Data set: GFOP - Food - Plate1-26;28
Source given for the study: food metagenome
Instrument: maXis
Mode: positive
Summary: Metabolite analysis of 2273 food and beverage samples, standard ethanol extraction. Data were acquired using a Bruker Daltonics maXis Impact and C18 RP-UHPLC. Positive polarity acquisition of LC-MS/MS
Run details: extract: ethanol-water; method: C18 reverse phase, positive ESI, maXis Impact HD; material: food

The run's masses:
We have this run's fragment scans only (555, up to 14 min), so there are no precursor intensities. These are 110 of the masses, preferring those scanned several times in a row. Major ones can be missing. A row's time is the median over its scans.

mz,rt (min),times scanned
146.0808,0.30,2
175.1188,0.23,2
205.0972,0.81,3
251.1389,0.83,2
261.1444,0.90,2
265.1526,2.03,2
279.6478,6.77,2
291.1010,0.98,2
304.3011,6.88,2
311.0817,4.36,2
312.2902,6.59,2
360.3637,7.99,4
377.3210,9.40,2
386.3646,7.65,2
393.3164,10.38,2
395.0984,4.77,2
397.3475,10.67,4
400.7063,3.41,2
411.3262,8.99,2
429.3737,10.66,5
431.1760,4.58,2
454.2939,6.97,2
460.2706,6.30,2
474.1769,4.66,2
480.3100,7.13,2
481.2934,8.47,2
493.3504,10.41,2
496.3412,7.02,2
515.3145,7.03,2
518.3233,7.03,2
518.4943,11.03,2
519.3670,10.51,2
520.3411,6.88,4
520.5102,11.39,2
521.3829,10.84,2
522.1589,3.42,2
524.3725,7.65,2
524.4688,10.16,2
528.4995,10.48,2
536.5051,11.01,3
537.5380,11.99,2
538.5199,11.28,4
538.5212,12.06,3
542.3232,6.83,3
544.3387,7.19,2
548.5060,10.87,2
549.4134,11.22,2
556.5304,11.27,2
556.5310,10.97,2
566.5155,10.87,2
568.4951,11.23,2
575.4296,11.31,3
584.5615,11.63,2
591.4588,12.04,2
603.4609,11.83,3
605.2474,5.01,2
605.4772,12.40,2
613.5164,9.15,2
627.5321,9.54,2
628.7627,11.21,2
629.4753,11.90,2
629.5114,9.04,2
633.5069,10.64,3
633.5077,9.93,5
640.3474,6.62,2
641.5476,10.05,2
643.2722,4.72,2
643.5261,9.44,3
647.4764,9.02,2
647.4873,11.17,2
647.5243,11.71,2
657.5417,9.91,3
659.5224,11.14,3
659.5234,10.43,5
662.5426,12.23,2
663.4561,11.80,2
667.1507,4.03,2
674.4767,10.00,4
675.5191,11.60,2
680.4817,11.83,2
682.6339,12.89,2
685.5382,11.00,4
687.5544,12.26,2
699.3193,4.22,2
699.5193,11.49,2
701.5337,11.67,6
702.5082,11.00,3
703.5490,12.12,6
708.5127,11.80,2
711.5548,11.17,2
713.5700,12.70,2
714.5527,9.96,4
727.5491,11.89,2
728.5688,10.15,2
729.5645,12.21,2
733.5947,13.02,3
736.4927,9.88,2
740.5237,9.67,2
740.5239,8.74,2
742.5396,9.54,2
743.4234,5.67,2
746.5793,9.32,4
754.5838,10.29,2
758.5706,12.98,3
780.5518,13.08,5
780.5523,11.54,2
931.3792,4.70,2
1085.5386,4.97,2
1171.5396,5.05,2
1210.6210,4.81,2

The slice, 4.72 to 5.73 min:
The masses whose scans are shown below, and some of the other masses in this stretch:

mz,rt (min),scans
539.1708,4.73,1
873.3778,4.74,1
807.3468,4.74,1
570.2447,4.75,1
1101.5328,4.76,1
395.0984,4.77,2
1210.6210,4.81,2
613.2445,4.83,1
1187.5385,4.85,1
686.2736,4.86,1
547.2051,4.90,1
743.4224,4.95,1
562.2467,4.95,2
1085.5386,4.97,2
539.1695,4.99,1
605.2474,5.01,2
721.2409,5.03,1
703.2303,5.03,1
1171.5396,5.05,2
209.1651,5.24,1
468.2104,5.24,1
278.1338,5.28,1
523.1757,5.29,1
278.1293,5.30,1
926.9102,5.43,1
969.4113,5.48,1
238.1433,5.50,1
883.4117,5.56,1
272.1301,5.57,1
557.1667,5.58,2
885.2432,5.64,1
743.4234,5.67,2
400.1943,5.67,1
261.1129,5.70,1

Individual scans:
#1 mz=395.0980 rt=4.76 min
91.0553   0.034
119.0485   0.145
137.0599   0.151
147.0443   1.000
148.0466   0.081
Tentative composition C18H19O10+. Estimated probability 0.85.
Peak formulas, by exact mass: 147.0443 = C9H7O2+ | 137.0599 = C8H9O2+ | 119.0485 = C8H7O+

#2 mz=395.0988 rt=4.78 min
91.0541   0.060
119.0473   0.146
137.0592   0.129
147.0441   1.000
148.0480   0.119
Tentative composition C18H19O10+. Estimated probability 0.85.
Peak formulas, by exact mass: 147.0441 = C9H7O2+ | 137.0592 = C8H9O2+ | 91.0541 = C7H7+

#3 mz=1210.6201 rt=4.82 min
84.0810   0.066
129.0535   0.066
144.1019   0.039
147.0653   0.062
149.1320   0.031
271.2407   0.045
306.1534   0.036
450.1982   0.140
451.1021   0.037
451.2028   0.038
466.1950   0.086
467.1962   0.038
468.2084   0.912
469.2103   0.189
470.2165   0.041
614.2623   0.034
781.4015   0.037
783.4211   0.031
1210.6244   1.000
Tentative composition C57H96NO26+. Estimated probability 0.54.
Peak formulas, by exact mass: 1210.6244 = C57H96NO26+ (precursor) | 468.2084 = C19H34NO12+ | 451.1021 = C24H19O9+ | 450.1982 = C19H32NO11+ | 271.2407 = C20H31+ | 147.0653 = C6H11O4+ | 144.1019 = C7H14NO2+ | 129.0535 = C6H9O3+ | 84.0810 = C5H10N+

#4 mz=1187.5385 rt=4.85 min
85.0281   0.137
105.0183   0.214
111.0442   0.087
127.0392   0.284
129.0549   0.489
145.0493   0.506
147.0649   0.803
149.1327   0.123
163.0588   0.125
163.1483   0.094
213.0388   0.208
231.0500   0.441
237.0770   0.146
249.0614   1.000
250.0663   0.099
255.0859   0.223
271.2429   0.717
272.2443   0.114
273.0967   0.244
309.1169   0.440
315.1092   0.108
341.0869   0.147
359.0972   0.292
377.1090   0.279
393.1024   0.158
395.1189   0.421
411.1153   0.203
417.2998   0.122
By mass alone: 163.1483 C12H19+, 149.1327 C11H17+, 105.0183 C3H5O4+, 85.0281 C4H5O2+.

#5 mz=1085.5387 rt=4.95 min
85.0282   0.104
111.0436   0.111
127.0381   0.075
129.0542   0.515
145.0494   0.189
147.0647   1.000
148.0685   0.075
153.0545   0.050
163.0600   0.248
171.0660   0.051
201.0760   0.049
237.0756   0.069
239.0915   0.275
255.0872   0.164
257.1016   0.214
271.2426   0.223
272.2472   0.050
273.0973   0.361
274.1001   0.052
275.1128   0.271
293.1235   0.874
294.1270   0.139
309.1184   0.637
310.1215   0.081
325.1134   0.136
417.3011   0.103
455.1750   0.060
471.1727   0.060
Putatively Capsianoside ii (C50H84O25, [M+H]+): O(CC(C)=CCCC(C)=CCCC(C)=CCCC(C)(C=C)OC1OC(CO)C(O)C(O)C1OC1OC(CO)C(O)C(O)C1O)C1OC(C)C(O)C(OC2OC(COC3OC(C)C(O)C(O)C3O)C(O)C(O)C2O)C1O A positional isomer or stereoisomer could give the same spectrum. Class: Lipids and lipid-like molecules / Prenol lipids.
Peak formulas, by exact mass: 455.1750 = C18H31O13+ | 417.3011 = C26H41O4+ | 325.1134 = C12H21O10+ | 309.1184 = C12H21O9+ | 293.1235 = C12H21O8+ | 275.1128 = C12H19O7+ | 273.0973 = C12H17O7+ | 271.2426 = C20H31+ | 257.1016 = C12H17O6+ | 255.0872 = C12H15O6+ | 239.0915 = C12H15O5+ | 237.0756 = C12H13O5+ | 201.0760 = C9H13O5+ | 171.0660 = C8H11O4+ | 163.0600 = C6H11O5+ | 153.0545 = C8H9O3+ | 147.0647 = C6H11O4+ | 145.0494 = C6H9O4+ | 129.0542 = C6H9O3+ | 127.0381 = C6H7O3+ | 111.0436 = C6H7O2+ | 85.0282 = C4H5O2+

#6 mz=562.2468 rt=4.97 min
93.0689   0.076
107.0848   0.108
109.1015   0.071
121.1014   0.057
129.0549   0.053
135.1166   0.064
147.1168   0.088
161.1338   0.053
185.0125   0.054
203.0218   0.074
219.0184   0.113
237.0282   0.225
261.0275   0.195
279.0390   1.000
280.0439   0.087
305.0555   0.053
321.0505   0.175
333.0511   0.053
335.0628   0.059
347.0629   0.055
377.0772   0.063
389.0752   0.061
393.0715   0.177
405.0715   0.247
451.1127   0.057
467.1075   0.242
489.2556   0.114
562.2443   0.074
By mass alone: 147.1168 C11H15+, 135.1166 C10H15+, 121.1014 C9H13+, 109.1015 C8H13+.

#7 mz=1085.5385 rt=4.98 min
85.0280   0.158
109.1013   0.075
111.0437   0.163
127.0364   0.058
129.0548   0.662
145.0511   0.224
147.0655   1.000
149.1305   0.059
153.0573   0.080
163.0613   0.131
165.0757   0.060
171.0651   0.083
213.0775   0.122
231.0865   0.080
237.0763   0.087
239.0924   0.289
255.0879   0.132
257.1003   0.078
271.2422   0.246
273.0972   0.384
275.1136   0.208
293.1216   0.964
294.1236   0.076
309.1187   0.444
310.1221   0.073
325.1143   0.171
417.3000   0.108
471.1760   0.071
Putatively Capsianoside ii (C50H84O25, [M+H]+): C=CC(C)(CCC=C(C)CCC=C(C)CCC=C(C)COC1OC(C)C(O)C(OC2OC(COC3OC(C)C(O)C(O)C3O)C(O)C(O)C2O)C1O)OC1OC(CO)C(O)C(O)C1OC1OC(CO)C(O)C(O)C1O A positional isomer or stereoisomer could give the same spectrum. Class: Lipids and lipid-like molecules / Prenol lipids.
Peak formulas, by exact mass: 471.1760 = C36H23O+ | 417.3000 = C26H41O4+ | 325.1143 = C12H21O10+ | 309.1187 = C12H21O9+ | 293.1216 = C12H21O8+ | 275.1136 = C12H19O7+ | 273.0972 = C12H17O7+ | 271.2422 = C20H31+ | 257.1003 = C12H17O6+ | 255.0879 = C12H15O6+ | 239.0924 = C12H15O5+ | 237.0763 = C12H13O5+ | 171.0651 = C8H11O4+ | 147.0655 = C6H11O4+ | 129.0548 = C6H9O3+ | 111.0437 = C6H7O2+ | 109.1013 = C8H13+ | 85.0280 = C4H5O2+

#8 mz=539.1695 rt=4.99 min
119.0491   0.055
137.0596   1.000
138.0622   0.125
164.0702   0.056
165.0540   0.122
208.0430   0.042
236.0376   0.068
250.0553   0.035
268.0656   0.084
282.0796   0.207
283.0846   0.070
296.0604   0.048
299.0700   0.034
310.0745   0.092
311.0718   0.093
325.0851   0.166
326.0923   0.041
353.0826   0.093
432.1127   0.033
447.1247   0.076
Ranked ion formulas (unconfirmed): C18H32N2NaO15+, score 0.33.

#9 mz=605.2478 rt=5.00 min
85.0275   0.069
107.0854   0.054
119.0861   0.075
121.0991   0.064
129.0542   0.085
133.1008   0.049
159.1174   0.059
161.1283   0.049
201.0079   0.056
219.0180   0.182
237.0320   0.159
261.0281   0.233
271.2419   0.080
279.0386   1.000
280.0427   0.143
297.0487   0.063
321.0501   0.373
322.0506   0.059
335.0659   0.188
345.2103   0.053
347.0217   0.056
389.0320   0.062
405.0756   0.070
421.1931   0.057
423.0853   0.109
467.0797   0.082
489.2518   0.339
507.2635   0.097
By mass alone: 159.1174 C12H15+, 119.0861 C9H11+, 107.0854 C8H11+.

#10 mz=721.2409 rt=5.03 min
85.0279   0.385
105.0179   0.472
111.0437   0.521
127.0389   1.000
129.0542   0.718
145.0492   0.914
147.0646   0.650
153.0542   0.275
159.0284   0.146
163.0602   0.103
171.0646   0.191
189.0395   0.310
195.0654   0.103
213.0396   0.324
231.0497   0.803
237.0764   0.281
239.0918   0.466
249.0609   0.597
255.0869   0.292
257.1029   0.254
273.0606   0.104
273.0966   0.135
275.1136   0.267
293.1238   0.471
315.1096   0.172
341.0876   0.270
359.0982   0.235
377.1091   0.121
Likely formula C27H44O22 ([M+H]+, ion C27H45O22+). Estimated probability 0.92. Likely class: Organooxygen compounds.
Peak formulas, by exact mass: 377.1091 = C15H21O11+ | 359.0982 = C15H19O10+ | 341.0876 = C15H17O9+ | 293.1238 = C12H21O8+ | 275.1136 = C12H19O7+ | 273.0966 = C12H17O7+ | 273.0606 = C11H13O8+ | 257.1029 = C12H17O6+ | 255.0869 = C12H15O6+ | 249.0609 = C9H13O8+ | 239.0918 = C12H15O5+ | 237.0764 = C12H13O5+ | 231.0497 = C9H11O7+ | 213.0396 = C9H9O6+ | 195.0654 = C10H11O4+ | 189.0395 = C7H9O6+ | 171.0646 = C8H11O4+ | 163.0602 = C6H11O5+ | 159.0284 = C6H7O5+ | 153.0542 = C8H9O3+ | 147.0646 = C6H11O4+ | 145.0492 = C6H9O4+ | 129.0542 = C6H9O3+ | 127.0389 = C6H7O3+ | 111.0437 = C6H7O2+ | 105.0179 = C3H5O4+ | 85.0279 = C4H5O2+

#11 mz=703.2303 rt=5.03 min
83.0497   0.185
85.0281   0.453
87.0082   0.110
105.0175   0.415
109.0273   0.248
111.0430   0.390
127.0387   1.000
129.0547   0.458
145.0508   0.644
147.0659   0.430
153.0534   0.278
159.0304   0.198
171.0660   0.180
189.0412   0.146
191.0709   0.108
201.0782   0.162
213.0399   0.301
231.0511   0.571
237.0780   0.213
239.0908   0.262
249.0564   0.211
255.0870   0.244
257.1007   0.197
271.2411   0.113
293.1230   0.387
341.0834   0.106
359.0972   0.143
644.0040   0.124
Comes out with scan 10, and the two masses fit one molecule, C27H44O22, as [M+H]+ there and [M+H-H2O]+ here. That would make the ion C27H43O21+.
Peak formulas, by exact mass: 359.0972 = C15H19O10+ | 293.1230 = C12H21O8+ | 271.2411 = C20H31+ | 257.1007 = C12H17O6+ | 255.0870 = C12H15O6+ | 239.0908 = C12H15O5+ | 231.0511 = C9H11O7+ | 213.0399 = C9H9O6+ | 191.0709 = C11H11O3+ | 171.0660 = C8H11O4+ | 153.0534 = C8H9O3+ | 147.0659 = C6H11O4+ | 129.0547 = C6H9O3+ | 127.0387 = C6H7O3+ | 111.0430 = C6H7O2+ | 109.0273 = C6H5O2+ | 105.0175 = C3H5O4+ | 87.0082 = C3H3O3+ | 85.0281 = C4H5O2+ | 83.0497 = C5H7O+

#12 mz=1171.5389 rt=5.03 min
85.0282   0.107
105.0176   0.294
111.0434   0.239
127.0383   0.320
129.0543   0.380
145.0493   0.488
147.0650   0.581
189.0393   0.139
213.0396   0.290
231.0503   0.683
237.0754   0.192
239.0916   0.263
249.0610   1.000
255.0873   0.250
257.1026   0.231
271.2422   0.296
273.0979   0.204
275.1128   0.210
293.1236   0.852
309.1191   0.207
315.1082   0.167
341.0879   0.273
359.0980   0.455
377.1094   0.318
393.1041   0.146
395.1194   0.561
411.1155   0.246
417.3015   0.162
Ion formula C53H87O28+; adduct and structure open. Estimated probability 0.91. Likely class: Prenol lipids.
Peak formulas, by exact mass: 417.3015 = C26H41O4+ | 395.1194 = C15H23O12+ | 393.1041 = C15H21O12+ | 377.1094 = C15H21O11+ | 359.0980 = C15H19O10+ | 341.0879 = C15H17O9+ | 315.1082 = C14H19O8+ | 309.1191 = C12H21O9+ | 293.1236 = C12H21O8+ | 275.1128 = C12H19O7+ | 273.0979 = C12H17O7+ | 271.2422 = C20H31+ | 257.1026 = C12H17O6+ | 255.0873 = C12H15O6+ | 249.0610 = C9H13O8+ | 239.0916 = C12H15O5+ | 237.0754 = C12H13O5+ | 231.0503 = C9H11O7+ | 213.0396 = C9H9O6+ | 189.0393 = C7H9O6+ | 147.0650 = C6H11O4+ | 145.0493 = C6H9O4+ | 129.0543 = C6H9O3+ | 127.0383 = C6H7O3+ | 111.0434 = C6H7O2+ | 105.0176 = C3H5O4+ | 85.0282 = C4H5O2+

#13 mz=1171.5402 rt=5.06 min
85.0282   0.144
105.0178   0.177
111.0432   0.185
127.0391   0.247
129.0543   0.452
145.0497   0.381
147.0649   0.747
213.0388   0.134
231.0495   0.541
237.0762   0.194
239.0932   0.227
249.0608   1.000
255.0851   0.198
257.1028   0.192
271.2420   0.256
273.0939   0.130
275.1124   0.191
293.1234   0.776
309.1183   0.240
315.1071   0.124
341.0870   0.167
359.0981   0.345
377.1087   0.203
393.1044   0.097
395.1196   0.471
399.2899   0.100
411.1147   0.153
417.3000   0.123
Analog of Capsianoside ii (C=CC(C)(CCC=C(C)CCC=C(C)CCC=C(C)COC1OC(C)C(O)C(OC2OC(COC3OC(C)C(O)C(O)C3O)C(O)C(O)C2O)C1O)OC1OC(CO)C(O)C(O)C1OC1OC(CO)C(O)C(O)C1O); mass difference +86.0004, +C3H2O3. Ion C53H87O28+, neutral C53H86O28. The scaffold is a hypothesis.
Peak formulas, by exact mass: 417.3000 = C26H41O4+ | 399.2899 = C26H39O3+ | 395.1196 = C15H23O12+ | 359.0981 = C15H19O10+ | 341.0870 = C15H17O9+ | 309.1183 = C12H21O9+ | 293.1234 = C12H21O8+ | 275.1124 = C12H19O7+ | 271.2420 = C20H31+ | 257.1028 = C12H17O6+ | 255.0851 = C12H15O6+ | 249.0608 = C9H13O8+ | 237.0762 = C12H13O5+ | 231.0495 = C9H11O7+ | 213.0388 = C9H9O6+ | 147.0649 = C6H11O4+ | 145.0497 = C6H9O4+ | 129.0543 = C6H9O3+ | 127.0391 = C6H7O3+ | 111.0432 = C6H7O2+ | 85.0282 = C4H5O2+

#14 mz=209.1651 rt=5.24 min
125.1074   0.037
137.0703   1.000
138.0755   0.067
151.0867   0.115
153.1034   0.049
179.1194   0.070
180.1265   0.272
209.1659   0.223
Likely formula C12H20N2O ([M+H]+, ion C12H21N2O+). Estimated probability 0.93. Likely class: Diazines.
Ranked candidates for C12H20N2O [M+H]+: Deoxyaspergillic acid, CCC(C)c1cnc(CC(C)C)c(=O)[nH]1, p=0.22 | 5-sec-Butyl-2-isopropyl-3-methoxypyrazine, CCC(C)c1cnc(C(C)C)c(OC)n1, p=0.15 | 3,6-Di-sec-butyl-2(1H)-pyrazinone, CCC(C)c1cnc(C(C)CC)c(=O)[nH]1, p=0.12 | 3-butan-2-yl-6-(2-methylpropyl)-1H-pyrazin-2-one, CCC(C)c1ncc(CC(C)C)nc1O (in silico), p=0.06 | 5-Isobutyl-2-isopropyl-3-methoxypyrazine, COc1nc(CC(C)C)cnc1C(C)C, p=0.04 | not listed, p=0.41
Peak formulas, by exact mass: 209.1659 = C12H21N2O+ (precursor) | 180.1265 = C10H16N2O+• | 151.0867 = C8H11N2O+ loss of C4H10 | 137.0703 = C7H9N2O+ loss of C5H12

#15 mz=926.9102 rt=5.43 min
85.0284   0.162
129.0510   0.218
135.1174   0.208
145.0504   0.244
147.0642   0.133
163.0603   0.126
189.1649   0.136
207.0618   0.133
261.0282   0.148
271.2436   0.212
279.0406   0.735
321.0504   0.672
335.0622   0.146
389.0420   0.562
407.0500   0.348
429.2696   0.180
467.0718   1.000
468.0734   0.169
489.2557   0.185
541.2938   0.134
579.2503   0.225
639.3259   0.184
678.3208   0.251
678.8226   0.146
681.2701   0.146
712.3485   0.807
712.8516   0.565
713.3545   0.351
By mass alone: 135.1174 C10H15+, 85.0284 C4H5O2+.

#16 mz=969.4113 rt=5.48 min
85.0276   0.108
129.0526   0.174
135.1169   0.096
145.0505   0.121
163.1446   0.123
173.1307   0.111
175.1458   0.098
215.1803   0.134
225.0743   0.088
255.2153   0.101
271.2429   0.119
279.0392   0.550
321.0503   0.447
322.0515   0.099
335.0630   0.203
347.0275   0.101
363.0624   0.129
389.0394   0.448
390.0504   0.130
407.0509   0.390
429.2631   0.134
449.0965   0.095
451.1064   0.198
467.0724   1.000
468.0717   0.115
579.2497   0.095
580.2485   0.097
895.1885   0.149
By mass alone: 135.1169 C10H15+.

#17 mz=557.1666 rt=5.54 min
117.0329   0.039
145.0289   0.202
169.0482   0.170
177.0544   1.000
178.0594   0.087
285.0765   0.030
Ion formula C28H29O12+; adduct and structure open. Estimated probability 0.91. Likely class: Cinnamic acids and derivatives.
Peak formulas, by exact mass: 177.0544 = C10H9O3+ | 169.0482 = C8H9O4+ | 145.0289 = C9H5O2+

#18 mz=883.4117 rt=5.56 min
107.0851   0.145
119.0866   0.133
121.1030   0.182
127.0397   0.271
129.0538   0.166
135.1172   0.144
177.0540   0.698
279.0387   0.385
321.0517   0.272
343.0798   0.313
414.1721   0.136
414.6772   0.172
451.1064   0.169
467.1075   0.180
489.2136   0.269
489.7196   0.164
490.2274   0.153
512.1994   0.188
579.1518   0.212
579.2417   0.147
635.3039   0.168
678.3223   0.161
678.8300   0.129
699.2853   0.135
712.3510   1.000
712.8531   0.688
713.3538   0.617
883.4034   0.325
By mass alone: 135.1172 C10H15+, 127.0397 C6H7O3+, 119.0866 C9H11+, 107.0851 C8H11+.

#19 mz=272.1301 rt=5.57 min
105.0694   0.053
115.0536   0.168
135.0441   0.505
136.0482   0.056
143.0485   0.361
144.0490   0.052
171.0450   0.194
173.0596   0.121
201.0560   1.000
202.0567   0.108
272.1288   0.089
Neutral formula C16H17NO3 ([M+H]+); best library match Piperyline, SMILES O=C(C=CC=Cc1ccc2c(c1)OCO2)N1CCCC1. Class: Organoheterocyclic compounds / Benzodioxoles.
Peak formulas, by exact mass: 272.1288 = C16H18NO3+ (precursor) | 173.0596 = C11H9O2+ (piece *C=CC=Cc1ccc2c(c1)OCO2) | 171.0450 = C11H7O2+ | 143.0485 = C10H7O+ | 135.0441 = C8H7O2+ | 115.0536 = C9H7+

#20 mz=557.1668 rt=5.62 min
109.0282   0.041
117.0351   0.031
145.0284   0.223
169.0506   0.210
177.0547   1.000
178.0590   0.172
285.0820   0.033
Ion formula C28H29O12+; adduct and structure open. Estimated probability 0.91. Likely class: Cinnamic acids and derivatives.
Peak formulas, by exact mass: 177.0547 = C10H9O3+ | 145.0284 = C9H5O2+ | 109.0282 = C6H5O2+

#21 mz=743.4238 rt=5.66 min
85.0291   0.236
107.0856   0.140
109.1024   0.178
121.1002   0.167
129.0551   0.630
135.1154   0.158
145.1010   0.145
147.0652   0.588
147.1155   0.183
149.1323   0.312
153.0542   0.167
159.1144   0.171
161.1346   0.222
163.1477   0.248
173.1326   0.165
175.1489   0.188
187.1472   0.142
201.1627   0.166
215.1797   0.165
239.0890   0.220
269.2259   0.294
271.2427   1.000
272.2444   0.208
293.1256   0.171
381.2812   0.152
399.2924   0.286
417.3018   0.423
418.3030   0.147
Likely formula C38H62O14 ([M+H]+, ion C38H63O14+). Estimated probability 0.77. Likely class: Prenol lipids.
Peak formulas, by exact mass: 417.3018 = C26H41O4+ | 381.2812 = C26H37O2+ | 271.2427 = C20H31+ | 269.2259 = C20H29+ | 215.1797 = C16H23+ | 201.1627 = C15H21+ | 187.1472 = C14H19+ | 175.1489 = C13H19+ | 173.1326 = C13H17+ | 163.1477 = C12H19+ | 153.0542 = C8H9O3+ | 149.1323 = C11H17+ | 147.0652 = C6H11O4+ | 145.1010 = C11H13+ | 129.0551 = C6H9O3+ | 121.1002 = C9H13+ | 107.0856 = C8H11+ | 85.0291 = C4H5O2+

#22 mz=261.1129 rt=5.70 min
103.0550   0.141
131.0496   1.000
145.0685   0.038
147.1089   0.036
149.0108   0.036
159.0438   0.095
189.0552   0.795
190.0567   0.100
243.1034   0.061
Likely formula C15H16O4 ([M+H]+, ion C15H17O4+). Estimated probability 0.73. Likely class: Coumarins and derivatives.
Ranked candidates: Meranzin, COc1ccc2ccc(=O)oc2c1CC(O)C(C)(C)O as [M+H-H2O]+, p=0.13 | Isomeranzin, COc1ccc2ccc(=O)oc2c1CC(=O)C(C)C as [M+H]+, p=0.09 | Meranzin, COc1ccc2ccc(=O)oc2c1CC1OC1(C)C as [M+H]+, p=0.08 | not listed, p=0.70
Peak formulas, by exact mass: 189.0552 = C11H9O3+ loss of C4H8O | 159.0438 = C10H7O2+ | 131.0496 = C9H7O+ | 103.0550 = C8H7+

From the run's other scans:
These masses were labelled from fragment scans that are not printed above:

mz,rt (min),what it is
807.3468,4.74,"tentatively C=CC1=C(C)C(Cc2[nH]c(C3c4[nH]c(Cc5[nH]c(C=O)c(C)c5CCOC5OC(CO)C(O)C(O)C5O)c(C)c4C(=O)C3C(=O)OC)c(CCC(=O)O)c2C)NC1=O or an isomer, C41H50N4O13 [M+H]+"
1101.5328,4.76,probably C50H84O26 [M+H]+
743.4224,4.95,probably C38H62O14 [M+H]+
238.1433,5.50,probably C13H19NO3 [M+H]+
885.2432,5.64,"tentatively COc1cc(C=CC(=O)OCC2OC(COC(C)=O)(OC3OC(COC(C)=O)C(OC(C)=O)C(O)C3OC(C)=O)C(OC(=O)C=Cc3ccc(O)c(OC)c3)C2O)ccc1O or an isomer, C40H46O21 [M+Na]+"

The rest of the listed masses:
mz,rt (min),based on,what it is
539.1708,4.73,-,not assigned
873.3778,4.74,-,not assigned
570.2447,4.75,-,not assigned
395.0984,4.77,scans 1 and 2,tentatively C18H19O10+
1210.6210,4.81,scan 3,tentatively C57H96NO26+
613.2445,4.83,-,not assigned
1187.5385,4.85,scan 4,not assigned
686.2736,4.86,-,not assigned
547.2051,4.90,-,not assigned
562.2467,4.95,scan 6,not assigned
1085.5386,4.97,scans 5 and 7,"putatively Capsianoside ii or an isomer, C50H84O25 [M+H]+"
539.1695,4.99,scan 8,not assigned
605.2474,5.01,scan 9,not assigned
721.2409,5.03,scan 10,probably C27H44O22 [M+H]+
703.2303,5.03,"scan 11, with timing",probably [M+H-H2O]+ of the molecule that gives 721.2409 (C27H44O22)
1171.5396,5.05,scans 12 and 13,C53H87O28+
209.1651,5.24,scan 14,probably C12H20N2O [M+H]+
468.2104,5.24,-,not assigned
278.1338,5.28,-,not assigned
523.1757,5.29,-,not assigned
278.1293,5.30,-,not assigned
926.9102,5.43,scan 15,not assigned
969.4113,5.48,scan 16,not assigned
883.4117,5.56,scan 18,not assigned
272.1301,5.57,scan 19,"putatively Piperyline, C16H17NO3 [M+H]+"
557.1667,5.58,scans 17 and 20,C28H29O12+
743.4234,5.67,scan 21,probably C38H62O14 [M+H]+
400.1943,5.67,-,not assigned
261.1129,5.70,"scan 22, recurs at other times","probably C15H16O4 [M+H]+ (perhaps background, or a peak's tail)"

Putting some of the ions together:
- At 5.03 min, 2 masses probably come from one molecule, C27H44O22: 721.2409 [M+H]+ and 703.2303 [M+H-H2O]+.